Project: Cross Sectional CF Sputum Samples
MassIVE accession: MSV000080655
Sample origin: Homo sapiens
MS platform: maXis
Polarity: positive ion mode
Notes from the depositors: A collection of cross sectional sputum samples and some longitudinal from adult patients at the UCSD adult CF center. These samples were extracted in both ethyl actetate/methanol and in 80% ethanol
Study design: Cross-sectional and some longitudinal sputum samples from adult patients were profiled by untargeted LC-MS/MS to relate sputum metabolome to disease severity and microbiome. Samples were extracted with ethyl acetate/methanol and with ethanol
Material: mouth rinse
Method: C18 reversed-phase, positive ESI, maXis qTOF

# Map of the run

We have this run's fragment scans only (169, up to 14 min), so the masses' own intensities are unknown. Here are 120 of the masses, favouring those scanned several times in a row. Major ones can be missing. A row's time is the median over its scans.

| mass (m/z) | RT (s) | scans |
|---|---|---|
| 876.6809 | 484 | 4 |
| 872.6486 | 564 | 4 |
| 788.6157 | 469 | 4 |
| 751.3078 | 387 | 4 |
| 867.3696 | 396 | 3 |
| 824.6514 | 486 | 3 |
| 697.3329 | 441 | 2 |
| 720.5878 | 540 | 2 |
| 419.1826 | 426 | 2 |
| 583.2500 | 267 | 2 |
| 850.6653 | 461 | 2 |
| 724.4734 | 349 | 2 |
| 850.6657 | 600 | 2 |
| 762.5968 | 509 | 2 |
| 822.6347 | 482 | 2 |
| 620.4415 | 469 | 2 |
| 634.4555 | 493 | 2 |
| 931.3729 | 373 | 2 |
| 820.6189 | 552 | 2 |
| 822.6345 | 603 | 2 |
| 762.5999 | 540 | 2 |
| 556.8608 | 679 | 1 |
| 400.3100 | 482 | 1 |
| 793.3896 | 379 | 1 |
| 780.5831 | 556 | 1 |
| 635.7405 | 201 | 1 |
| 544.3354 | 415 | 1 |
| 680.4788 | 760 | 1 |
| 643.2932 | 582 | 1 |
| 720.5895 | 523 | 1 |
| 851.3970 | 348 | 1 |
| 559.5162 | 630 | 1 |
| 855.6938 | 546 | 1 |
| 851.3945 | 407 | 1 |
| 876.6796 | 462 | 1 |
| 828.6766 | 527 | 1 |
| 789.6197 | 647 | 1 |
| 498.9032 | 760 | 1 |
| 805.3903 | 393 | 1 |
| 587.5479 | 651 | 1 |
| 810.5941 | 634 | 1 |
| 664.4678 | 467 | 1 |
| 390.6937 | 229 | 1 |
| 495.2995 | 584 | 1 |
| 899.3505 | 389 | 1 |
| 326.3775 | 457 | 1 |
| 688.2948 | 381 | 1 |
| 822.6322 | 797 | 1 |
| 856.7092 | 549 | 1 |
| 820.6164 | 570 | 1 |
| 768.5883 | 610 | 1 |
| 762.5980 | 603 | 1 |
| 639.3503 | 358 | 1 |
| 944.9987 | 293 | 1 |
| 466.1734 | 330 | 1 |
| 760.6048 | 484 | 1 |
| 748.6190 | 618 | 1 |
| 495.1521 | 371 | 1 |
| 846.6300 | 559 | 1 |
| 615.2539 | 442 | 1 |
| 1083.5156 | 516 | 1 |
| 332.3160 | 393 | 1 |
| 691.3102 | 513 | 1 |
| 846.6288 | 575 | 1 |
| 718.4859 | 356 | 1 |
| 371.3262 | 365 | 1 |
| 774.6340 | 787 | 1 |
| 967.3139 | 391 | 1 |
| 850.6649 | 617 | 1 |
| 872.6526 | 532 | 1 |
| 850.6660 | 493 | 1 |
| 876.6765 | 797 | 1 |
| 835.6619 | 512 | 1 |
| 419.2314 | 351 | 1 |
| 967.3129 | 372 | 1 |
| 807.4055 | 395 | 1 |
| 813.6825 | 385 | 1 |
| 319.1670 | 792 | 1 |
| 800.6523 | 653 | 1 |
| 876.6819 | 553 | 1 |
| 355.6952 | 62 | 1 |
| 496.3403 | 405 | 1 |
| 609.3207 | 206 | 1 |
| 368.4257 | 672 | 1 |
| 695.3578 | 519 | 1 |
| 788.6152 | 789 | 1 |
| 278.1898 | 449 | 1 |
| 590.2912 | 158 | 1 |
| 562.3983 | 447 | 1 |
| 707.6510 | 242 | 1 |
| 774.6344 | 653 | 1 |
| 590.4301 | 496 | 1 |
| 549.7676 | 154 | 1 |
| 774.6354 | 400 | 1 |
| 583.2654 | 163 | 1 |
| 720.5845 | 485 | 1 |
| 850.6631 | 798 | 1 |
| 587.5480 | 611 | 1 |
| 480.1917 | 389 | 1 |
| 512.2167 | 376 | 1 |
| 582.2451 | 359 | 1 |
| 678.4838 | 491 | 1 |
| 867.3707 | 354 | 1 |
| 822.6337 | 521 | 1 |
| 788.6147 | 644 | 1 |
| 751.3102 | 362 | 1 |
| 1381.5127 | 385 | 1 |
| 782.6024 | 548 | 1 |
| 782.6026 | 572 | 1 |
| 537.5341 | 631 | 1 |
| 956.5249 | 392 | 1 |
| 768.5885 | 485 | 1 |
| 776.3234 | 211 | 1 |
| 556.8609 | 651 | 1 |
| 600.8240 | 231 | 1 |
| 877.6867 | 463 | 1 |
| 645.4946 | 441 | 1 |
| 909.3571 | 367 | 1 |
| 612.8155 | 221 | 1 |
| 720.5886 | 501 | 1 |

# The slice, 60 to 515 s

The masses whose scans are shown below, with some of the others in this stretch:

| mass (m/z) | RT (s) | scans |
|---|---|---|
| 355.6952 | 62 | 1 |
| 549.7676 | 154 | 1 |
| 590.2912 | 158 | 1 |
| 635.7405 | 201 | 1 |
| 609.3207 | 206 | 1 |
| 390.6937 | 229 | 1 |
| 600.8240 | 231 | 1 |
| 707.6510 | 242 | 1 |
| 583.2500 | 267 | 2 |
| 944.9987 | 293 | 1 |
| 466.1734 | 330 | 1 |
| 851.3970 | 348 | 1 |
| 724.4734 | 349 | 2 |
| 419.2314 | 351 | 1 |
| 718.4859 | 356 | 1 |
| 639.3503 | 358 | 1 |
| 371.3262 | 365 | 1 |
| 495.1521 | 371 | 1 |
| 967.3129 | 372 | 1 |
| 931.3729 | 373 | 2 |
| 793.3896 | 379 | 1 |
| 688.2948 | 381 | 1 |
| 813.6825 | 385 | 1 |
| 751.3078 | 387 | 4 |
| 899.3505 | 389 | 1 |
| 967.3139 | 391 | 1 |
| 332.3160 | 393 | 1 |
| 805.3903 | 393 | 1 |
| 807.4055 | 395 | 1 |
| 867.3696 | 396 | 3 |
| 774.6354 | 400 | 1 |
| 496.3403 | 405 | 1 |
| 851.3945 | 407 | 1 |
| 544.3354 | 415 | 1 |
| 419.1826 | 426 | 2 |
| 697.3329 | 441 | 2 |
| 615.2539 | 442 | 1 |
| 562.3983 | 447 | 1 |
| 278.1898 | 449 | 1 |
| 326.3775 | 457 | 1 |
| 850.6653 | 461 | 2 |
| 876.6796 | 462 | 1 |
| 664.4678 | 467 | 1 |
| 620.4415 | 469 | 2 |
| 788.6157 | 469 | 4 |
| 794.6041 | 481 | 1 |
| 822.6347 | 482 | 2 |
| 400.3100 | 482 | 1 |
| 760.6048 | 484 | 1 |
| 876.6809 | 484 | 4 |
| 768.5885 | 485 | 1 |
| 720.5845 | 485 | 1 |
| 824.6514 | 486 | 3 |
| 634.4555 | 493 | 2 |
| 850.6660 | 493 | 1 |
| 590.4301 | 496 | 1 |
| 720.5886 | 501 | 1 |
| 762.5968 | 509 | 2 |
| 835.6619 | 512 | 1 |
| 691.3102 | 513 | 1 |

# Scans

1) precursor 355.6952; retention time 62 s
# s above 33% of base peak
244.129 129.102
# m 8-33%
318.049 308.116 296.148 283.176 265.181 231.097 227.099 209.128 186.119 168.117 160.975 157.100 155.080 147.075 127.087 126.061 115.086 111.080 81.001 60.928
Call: Small ions: 147.075 C5H11N2O3+, 127.087 C6H11N2O+, 115.086 C5H11N2O+. Formula: undetermined. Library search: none.

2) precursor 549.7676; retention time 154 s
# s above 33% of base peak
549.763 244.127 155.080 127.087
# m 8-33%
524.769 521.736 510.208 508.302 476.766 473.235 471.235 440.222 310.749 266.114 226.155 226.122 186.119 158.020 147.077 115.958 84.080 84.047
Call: Neutral losses: C2H4 to 521.736. Small ions: 84.080 C5H10N+. Formula: undetermined. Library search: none.

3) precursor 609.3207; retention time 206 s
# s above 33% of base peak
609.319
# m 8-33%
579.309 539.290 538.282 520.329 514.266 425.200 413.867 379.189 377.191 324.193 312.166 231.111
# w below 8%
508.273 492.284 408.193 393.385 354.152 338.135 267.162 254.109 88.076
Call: Tentative composition C26H46N6NaO9+. Another ion of the same compound would help confirm this. Estimated probability 0.65.
Peak formulas, by exact mass:
88.076 C4H10NO+
254.109 C6H16N5O6+
338.135 C15H20N3O6+
492.284 C24H38N5O6+
538.282 C23H41N5NaO8+ (loss of C3H5NO)
579.309 C25H44N6NaO8+ (loss of CH2O)
609.319 C26H46N6NaO9+ precursor

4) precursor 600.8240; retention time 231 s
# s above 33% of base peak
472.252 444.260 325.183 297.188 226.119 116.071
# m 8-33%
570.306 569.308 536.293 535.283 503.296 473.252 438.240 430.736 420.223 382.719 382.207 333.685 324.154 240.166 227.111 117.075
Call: Small ions: 116.071 C5H10NO2+. Formula: undetermined. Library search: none.

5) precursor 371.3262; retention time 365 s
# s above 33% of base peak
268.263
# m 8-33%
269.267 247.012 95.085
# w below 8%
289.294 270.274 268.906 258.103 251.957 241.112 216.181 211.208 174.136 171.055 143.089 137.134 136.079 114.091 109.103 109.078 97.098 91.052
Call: The ion is C21H43N2O3+. Estimated probability 0.99.
Peak formulas, by exact mass:
95.085 C7H11+
114.091 C6H12NO+
268.263 C17H34NO+

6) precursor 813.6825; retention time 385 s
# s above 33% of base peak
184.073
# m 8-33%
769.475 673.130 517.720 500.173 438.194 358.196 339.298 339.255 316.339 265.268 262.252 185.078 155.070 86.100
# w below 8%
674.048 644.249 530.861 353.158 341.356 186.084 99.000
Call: SM 42:2;O2, C47H93N2O6P, [M+H]+; sphingomyelin by its class-specific fragments. Sum composition; the individual chains are not resolved.
Peak formulas, by exact mass:
155.070 C8H11O3+
262.252 C18H32N+
339.298 C20H39N2O2+

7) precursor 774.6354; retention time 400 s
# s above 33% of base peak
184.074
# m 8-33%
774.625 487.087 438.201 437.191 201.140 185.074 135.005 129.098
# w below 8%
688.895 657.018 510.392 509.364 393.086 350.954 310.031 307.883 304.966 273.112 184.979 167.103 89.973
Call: Level 3: PC O-36:1 | C44H88NO7P | [M+H]+.
Peak formulas, by exact mass:
510.392 C26H57NO6P+

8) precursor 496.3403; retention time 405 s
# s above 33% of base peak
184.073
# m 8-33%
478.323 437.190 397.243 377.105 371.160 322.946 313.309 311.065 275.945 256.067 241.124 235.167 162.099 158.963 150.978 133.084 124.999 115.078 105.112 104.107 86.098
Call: [M+H]+ of LPC 16:0, C24H50NO7P (rule-based lipid annotation).
Peak formulas, by exact mass:
104.107 C5H14NO+
150.978 C3H4O5P+
313.309 C20H41O2+

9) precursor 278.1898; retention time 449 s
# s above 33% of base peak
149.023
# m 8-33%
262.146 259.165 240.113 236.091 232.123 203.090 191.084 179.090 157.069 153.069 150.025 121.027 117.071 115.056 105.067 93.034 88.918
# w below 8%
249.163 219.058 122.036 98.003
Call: Tentative composition C20H24N+. Some main peaks are unassigned, so the spectrum may be mixed.

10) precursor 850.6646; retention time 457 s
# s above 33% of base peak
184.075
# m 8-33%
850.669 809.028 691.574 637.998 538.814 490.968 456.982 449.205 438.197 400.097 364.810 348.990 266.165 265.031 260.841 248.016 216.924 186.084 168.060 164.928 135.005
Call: Ion C50H93NO7P+, likely [M+H]+ of C50H92NO7P; structure open.

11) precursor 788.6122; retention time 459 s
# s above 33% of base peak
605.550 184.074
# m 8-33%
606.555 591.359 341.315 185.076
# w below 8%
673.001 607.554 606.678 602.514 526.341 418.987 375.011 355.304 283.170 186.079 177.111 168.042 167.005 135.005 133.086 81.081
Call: Lipid: PC 36:1 (C44H86NO8P, [M+H]+).
Peak formulas, by exact mass:
168.042 C4H11NO4P+
283.170 C19H23O2+
605.550 C39H73O4+

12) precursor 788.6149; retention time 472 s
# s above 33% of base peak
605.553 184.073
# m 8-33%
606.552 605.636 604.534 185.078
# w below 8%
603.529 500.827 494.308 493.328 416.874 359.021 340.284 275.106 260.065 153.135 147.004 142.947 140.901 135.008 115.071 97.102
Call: Fragments are those of a phosphatidylcholine. Mass fits PC 36:1, C44H86NO8P, as [M+H]+.
Peak formulas, by exact mass:
97.102 C7H13+
340.284 C20H38NO3+
493.328 C25H50O7P+

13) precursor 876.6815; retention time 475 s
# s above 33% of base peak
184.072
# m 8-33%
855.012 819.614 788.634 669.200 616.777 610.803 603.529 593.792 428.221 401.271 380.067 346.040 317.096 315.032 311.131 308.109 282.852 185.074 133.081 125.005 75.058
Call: [M+H]+ of PC O-44:6, C52H94NO7P (rule-based lipid annotation).
Peak formulas, by exact mass:
819.614 C48H86NO7P+•

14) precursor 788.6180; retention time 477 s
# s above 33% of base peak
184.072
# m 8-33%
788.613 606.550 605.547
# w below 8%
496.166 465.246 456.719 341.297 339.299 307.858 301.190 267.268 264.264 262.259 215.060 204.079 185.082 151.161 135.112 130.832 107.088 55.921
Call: phosphatidylcholine; PC 36:1; C44H86NO8P; [M+H]+. Sum composition; the individual chains are not resolved.
Peak formulas, by exact mass:
605.547 C39H73O4+
788.613 C44H87NO8P+ precursor

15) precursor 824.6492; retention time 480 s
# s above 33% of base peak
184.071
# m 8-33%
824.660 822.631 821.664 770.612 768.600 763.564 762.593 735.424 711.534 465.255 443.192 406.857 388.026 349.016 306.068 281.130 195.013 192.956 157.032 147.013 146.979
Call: Tentative composition C48H91NO7P+.

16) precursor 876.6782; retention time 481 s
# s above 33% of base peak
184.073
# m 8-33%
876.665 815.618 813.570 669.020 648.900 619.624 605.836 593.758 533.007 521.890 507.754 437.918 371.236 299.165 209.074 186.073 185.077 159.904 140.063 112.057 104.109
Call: [M+H]+ of PC O-44:6, C52H94NO7P (rule-based lipid annotation).
Peak formulas, by exact mass:
299.165 C19H23O3+
815.618 C49H86NO6P+•

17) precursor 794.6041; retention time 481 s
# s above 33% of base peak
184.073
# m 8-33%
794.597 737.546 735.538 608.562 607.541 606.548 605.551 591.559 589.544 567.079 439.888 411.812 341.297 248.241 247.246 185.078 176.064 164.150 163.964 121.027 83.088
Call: Probably PC O-38:5, C46H84NO7P, as [M+H]+. Estimated probability 0.74.
Peak formulas, by exact mass:
121.027 C7H5O2+
605.551 C39H73O4+
606.548 C38H72NO4+
608.562 C38H74NO4+
737.546 C43H78O7P+ (loss of C3H7N)
794.597 C46H85NO7P+ precursor

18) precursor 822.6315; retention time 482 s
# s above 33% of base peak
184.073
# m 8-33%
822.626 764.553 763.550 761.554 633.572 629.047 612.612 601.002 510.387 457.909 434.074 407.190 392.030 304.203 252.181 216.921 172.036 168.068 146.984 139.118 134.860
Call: Probably PC O-40:5, C48H88NO7P, as [M+H]+. This scan alone may not settle the call. Estimated probability 0.82.
Peak formulas, by exact mass:
146.984 C4H4O4P+
172.036 C3H11NO5P+
304.203 C15H31NO3P+
764.553 C44H79NO7P+ (loss of C4H10)

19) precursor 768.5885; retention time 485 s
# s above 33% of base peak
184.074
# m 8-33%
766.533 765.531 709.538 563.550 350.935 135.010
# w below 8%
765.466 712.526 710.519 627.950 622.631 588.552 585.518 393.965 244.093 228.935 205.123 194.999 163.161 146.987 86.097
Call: Probably PC O-36:4, C44H82NO7P, as [M+H]+. Estimated probability 0.74.
Peak formulas, by exact mass:
86.097 C5H12N+
205.123 C13H17O2+
244.093 C7H19NO6P+
712.526 C40H75NO7P+ (loss of C4H8)

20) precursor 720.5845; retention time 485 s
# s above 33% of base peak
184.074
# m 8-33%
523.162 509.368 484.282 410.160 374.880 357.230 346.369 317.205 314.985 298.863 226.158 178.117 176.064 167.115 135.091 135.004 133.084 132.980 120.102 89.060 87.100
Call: Tentative composition C40H83NO7P+. This scan alone may not settle the call. Some main peaks are unassigned, so the spectrum may be mixed.

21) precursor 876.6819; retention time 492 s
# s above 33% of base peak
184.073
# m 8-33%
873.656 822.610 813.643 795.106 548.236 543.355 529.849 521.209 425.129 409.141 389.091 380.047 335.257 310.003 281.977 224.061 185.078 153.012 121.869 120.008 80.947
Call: Level 3: PC O-44:6 | C52H94NO7P | [M+H]+.
Peak formulas, by exact mass:
335.257 C21H35O3+

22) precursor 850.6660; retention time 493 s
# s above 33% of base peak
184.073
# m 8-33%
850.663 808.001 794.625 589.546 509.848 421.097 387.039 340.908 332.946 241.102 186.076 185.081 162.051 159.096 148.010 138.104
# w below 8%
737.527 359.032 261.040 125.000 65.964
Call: ether phosphatidylcholine; PC O-42:5; C50H92NO7P; [M+H]+.
Peak formulas, by exact mass:
125.000 C2H6O4P+
185.081 C9H13O4+
241.102 C19H13+
850.663 C50H93NO7P+ precursor

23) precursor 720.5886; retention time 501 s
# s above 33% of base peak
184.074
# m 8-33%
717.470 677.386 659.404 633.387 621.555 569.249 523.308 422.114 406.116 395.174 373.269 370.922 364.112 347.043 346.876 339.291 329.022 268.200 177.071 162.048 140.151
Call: ether phosphatidylcholine; PC O-32:0; C40H82NO7P; [M+H]+.
Peak formulas, by exact mass:
177.071 C14H9+
339.291 C21H39O3+
621.555 C36H78O5P+ (loss of C4H5NO2)

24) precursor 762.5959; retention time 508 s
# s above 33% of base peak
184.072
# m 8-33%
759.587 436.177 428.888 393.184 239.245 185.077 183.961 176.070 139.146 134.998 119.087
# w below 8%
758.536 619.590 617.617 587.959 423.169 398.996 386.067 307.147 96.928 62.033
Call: Tentative composition C42H85NO8P+. Estimated probability 0.63.
Peak formulas, by exact mass:
176.070 C10H10NO2+

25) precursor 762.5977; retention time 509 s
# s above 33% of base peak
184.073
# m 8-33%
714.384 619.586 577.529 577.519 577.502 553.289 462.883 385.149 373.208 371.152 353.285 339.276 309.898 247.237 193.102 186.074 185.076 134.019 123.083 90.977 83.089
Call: Level 3: PC 34:0 | C42H84NO8P | [M+H]+.
Peak formulas, by exact mass:
193.102 C15H13+
353.285 C25H37O+
577.519 C37H69O4+
577.529 C34H74O4P+

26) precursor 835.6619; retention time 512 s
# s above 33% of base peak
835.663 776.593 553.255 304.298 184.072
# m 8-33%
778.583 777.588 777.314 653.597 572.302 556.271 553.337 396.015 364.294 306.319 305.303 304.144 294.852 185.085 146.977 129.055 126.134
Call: Tentative composition C47H93N2NaO6P+. Another ion of the same compound would help confirm this.

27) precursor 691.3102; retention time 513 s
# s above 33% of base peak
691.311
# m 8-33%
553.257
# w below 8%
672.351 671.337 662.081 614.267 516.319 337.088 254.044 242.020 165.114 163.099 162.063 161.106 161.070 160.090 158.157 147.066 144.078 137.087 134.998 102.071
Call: Tentative composition C34H54NaO9P2+. Another ion of the same compound would help confirm this.

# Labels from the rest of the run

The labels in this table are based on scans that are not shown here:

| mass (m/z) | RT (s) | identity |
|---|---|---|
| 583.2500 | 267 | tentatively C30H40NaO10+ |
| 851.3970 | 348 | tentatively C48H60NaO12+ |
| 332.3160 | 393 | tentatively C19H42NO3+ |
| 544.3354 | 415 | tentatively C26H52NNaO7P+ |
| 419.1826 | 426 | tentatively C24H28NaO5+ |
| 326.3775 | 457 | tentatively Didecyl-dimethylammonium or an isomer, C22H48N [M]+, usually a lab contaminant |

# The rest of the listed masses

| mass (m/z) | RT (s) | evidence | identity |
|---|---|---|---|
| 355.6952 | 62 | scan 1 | unknown |
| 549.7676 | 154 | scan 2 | unknown |
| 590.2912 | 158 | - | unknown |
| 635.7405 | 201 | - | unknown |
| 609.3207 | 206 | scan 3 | tentatively C26H46N6NaO9+ |
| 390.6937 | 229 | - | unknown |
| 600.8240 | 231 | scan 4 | unknown |
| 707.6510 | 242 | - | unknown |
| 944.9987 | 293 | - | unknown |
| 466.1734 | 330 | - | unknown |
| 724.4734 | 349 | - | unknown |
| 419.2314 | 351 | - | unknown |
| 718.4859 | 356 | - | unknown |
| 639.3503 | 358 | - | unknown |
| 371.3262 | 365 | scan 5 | C21H43N2O3+ |
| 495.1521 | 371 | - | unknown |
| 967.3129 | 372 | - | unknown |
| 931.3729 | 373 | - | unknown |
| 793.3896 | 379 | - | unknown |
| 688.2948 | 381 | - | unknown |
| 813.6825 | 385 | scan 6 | SM 42:2;O2, C47H93N2O6P [M+H]+ |
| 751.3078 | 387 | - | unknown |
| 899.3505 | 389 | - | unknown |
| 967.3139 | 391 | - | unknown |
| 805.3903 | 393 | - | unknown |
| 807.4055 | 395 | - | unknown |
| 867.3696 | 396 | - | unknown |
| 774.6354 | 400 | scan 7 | PC O-36:1, C44H88NO7P [M+H]+ |
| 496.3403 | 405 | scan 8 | LPC 16:0, C24H50NO7P [M+H]+ |
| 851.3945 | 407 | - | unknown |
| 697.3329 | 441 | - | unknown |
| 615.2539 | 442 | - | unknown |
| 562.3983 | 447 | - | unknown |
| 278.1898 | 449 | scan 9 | tentatively C20H24N+ (the spectrum may be mixed) |
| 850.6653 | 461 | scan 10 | probably C50H92NO7P [M+H]+ |
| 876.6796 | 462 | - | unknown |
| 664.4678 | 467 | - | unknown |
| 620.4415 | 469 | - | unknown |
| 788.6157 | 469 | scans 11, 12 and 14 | PC 36:1, C44H86NO8P [M+H]+ |
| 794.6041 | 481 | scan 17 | likely PC O-38:5, C46H84NO7P [M+H]+ |
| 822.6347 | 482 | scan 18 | likely PC O-40:5, C48H88NO7P [M+H]+ |
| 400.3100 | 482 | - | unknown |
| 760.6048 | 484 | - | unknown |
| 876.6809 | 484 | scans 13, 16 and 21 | PC O-44:6, C52H94NO7P [M+H]+ |
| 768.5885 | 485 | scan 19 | likely PC O-36:4, C44H82NO7P [M+H]+ |
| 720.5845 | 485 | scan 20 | tentatively C40H83NO7P+ (the spectrum may be mixed) |
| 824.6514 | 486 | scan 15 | tentatively C48H91NO7P+ |
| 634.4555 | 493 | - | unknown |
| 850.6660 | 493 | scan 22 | PC O-42:5, C50H92NO7P [M+H]+ |
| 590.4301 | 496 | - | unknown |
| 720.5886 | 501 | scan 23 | PC O-32:0, C40H82NO7P [M+H]+ |
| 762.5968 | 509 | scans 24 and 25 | PC 34:0, C42H84NO8P [M+H]+ |
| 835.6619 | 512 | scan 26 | tentatively C47H93N2NaO6P+ |
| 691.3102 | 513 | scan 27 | tentatively C34H54NaO9P2+ |